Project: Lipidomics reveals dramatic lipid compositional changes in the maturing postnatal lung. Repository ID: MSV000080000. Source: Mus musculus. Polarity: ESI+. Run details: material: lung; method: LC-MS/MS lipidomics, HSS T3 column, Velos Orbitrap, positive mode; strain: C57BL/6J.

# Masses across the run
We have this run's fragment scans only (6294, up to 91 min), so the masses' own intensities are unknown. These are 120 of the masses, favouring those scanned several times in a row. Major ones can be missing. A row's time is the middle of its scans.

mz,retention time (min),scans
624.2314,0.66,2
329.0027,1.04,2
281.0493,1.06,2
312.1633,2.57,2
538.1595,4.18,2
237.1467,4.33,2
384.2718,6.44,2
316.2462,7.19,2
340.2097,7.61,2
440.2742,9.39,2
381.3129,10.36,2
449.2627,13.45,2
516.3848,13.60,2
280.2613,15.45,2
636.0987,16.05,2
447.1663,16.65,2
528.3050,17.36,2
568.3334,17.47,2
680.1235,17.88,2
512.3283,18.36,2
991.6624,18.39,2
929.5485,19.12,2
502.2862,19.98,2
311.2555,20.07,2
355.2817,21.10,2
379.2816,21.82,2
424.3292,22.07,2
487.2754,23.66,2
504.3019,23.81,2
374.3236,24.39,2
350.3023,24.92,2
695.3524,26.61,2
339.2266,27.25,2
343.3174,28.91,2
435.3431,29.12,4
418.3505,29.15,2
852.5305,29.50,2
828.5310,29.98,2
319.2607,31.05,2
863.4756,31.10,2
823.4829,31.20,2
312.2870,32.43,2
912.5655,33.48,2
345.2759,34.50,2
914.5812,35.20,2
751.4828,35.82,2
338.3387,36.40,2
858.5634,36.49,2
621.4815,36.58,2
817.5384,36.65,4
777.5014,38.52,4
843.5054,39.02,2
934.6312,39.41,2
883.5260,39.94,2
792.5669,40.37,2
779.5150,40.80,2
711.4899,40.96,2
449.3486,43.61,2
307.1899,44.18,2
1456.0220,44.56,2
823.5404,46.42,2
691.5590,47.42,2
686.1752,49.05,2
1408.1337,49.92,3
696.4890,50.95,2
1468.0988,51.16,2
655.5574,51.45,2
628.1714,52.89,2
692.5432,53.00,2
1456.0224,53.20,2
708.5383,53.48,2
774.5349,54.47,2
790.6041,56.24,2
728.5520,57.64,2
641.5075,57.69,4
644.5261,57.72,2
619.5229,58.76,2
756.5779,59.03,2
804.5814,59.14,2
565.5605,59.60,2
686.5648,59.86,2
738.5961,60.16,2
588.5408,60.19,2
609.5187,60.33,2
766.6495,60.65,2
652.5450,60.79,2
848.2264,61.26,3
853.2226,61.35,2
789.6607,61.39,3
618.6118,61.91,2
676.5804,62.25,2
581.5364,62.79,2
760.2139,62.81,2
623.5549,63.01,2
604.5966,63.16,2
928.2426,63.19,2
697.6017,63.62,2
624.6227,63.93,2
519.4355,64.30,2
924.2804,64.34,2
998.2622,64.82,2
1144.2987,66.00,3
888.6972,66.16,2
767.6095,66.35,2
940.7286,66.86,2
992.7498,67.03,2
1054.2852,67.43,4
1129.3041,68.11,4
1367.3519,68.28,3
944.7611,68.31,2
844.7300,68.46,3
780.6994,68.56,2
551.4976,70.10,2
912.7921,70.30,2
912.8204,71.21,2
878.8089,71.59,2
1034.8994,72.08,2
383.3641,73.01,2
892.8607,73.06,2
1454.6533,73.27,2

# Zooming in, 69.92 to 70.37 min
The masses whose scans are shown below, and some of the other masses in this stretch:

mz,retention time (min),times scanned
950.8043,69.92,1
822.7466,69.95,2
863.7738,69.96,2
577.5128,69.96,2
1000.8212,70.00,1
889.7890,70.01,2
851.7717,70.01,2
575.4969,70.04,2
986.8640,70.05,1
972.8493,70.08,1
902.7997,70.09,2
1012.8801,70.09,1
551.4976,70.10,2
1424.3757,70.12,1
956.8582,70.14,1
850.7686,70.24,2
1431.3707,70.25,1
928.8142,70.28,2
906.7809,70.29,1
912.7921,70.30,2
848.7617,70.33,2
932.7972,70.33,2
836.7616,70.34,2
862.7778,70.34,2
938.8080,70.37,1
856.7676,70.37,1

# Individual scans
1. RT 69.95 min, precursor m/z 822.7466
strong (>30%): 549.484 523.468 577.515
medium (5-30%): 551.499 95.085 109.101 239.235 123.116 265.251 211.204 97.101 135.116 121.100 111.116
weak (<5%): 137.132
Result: Lipid: TG 48:1 (C51H96O6, [M+NH4]+). Sum composition; the individual chains are not resolved.

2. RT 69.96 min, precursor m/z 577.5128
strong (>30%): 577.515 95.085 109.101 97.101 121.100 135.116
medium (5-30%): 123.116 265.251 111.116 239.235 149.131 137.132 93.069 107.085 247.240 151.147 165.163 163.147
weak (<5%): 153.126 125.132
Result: Likely formula C37H70O5 ([M+H-H2O]+, ion C37H69O4+). Estimated probability 0.95. Class: Glycerolipids.

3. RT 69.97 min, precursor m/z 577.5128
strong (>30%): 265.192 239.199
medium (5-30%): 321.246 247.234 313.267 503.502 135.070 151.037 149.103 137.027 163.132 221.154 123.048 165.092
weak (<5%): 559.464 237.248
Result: Likely formula C37H70O5 ([M+H-H2O]+, ion C37H69O4+). Estimated probability 0.88. Class: Glycerolipids. A better scan would help confirm this.

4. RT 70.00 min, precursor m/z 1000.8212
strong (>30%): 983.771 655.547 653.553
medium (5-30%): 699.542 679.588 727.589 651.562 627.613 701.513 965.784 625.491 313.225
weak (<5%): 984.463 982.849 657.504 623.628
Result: Ion formula probably C65H110NO6+. Estimated probability 0.58.

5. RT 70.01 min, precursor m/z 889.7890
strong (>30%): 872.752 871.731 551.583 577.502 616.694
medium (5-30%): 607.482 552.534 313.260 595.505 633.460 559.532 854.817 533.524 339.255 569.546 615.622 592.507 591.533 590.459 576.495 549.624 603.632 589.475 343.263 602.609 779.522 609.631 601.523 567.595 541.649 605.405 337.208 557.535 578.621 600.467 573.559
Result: Ion formula probably C55H105N2O6+. Another ion of the same compound would help confirm this.

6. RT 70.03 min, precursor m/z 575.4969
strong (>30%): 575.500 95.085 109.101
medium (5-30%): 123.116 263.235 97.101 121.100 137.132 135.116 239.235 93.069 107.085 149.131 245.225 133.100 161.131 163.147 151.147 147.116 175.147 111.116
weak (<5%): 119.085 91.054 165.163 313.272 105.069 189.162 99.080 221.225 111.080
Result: Assigned product ions: 263.235 C18H31O+, 123.116 C9H15+, 109.101 C8H13+, 95.085 C7H11+. Likely formula C37H68O5 ([M+H-H2O]+, ion C37H67O4+). Estimated probability 0.95. Class: Glycerolipids.

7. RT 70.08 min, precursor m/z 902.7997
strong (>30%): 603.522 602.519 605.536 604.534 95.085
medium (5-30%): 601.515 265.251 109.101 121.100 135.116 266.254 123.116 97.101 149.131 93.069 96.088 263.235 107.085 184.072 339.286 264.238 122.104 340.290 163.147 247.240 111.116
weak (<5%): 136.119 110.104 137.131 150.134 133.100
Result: Fragments with one fitting formula: 135.116 C10H15+, 123.116 C9H15+, 121.100 C9H13+, 109.101 C8H13+, 95.085 C7H11+. No formula scored well. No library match.

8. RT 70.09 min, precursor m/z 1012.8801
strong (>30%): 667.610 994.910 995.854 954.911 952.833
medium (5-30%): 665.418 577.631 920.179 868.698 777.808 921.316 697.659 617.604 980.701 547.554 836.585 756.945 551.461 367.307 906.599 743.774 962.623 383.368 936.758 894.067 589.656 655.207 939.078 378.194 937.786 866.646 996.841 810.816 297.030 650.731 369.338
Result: Neutral losses: NH3 to 995.854. Ion formula probably C64H118NO7+.

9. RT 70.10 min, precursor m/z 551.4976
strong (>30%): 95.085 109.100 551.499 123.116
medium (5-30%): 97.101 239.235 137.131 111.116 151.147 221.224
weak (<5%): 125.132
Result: The ion is C35H67O4+. Estimated probability 1.00. Class: Glycerolipids.

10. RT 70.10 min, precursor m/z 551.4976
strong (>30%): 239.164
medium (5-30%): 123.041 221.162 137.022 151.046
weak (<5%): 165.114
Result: The ion is C35H67O4+. A better scan would help confirm this.

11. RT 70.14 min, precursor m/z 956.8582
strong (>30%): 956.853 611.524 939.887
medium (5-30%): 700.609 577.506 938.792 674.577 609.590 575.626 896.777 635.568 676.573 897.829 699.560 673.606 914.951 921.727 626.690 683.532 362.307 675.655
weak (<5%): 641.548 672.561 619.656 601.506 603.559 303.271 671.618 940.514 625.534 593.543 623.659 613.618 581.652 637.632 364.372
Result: Fragment formulas: 673.606 C44H81O4+, 641.548 C42H73O4+. Ion formula probably C61H114NO6+.

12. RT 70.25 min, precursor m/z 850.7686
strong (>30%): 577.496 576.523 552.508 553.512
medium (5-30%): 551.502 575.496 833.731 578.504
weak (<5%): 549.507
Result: The ion is C53H102NO6+. The selected precursor is its M+2 isotope peak.

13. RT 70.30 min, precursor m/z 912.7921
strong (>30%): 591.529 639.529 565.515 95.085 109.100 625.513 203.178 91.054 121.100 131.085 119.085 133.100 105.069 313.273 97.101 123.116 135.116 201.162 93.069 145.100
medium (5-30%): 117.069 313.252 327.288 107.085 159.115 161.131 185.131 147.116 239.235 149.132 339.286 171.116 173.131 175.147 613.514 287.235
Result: triacylglycerol; TG 55:5; C58H102O6; [M+NH4]+. Only the total of carbons and double bonds is known.

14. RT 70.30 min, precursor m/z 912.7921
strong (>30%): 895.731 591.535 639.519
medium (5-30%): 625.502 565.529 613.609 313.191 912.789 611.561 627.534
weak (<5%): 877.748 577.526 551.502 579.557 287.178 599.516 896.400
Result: Ion formula probably C58H106NO6+. Estimated probability 0.80. Class: Glycerolipids.

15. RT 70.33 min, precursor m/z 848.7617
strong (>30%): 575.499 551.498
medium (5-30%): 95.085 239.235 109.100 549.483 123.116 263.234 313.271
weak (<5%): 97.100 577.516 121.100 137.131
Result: Peaks explained: 575.499 C37H67O4+, 551.498 C35H67O4+, 239.235 C16H31O+, 95.085 C7H11+. triacylglycerol; TG 50:2; C53H98O6; [M+NH4]+.

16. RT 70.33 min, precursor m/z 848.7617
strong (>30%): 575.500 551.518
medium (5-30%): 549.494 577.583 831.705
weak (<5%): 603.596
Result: Likely formula C53H98O6 ([M+NH4]+, ion C53H102NO6+). Estimated probability 0.92. Class: Glycerolipids. A better scan would help confirm this.

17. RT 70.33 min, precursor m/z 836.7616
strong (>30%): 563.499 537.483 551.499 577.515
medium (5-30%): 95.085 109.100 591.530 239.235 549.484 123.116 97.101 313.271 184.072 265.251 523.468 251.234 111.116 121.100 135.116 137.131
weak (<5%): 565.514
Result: Peaks explained: 563.499 C36H67O4+, 551.499 C35H67O4+, 537.483 C34H65O4+. triacylglycerol; TG 49:1; C52H98O6; [M+NH4]+. Sum composition; the individual chains are not resolved.

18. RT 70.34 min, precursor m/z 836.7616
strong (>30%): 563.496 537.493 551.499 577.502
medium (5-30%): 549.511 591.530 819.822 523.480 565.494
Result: The ion is C52H102NO6+. A better scan would help confirm this.

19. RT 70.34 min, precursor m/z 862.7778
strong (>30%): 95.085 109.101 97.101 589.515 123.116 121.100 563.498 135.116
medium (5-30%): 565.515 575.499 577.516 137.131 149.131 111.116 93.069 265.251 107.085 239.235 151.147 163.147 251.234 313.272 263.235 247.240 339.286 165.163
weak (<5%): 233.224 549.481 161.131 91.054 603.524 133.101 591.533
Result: [M+NH4]+ of TG 51:2, C54H100O6 (rule-based lipid annotation).

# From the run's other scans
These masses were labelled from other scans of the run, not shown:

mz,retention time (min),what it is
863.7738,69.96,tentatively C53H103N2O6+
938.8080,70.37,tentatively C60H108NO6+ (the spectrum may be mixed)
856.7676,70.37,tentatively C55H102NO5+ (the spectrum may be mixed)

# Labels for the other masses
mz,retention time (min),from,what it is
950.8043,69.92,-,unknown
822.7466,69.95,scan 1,"TG 48:1, C51H96O6 [M+NH4]+"
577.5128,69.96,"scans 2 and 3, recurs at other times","probably C37H70O5 [M+H-H2O]+ (perhaps background, or a peak's tail)"
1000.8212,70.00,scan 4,tentatively C65H110NO6+
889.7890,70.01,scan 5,tentatively C55H105N2O6+
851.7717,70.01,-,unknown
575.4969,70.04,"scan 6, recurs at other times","probably C37H68O5 [M+H-H2O]+ (perhaps background, or a peak's tail)"
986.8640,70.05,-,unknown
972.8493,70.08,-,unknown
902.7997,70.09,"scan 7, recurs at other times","unknown (perhaps background, or a peak's tail)"
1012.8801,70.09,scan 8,tentatively C64H118NO7+
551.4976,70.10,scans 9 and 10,C35H67O4+
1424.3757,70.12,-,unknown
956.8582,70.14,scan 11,tentatively C61H114NO6+
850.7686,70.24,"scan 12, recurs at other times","perhaps an isotope peak of C53H102NO6+ (perhaps background, or a peak's tail)"
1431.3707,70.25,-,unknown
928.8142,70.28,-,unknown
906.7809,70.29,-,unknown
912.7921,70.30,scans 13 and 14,"TG 55:5, C58H102O6 [M+NH4]+"
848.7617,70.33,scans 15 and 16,"TG 50:2, C53H98O6 [M+NH4]+"
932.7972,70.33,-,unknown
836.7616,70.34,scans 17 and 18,"TG 49:1, C52H98O6 [M+NH4]+"
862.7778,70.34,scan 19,"TG 51:2, C54H100O6 [M+NH4]+"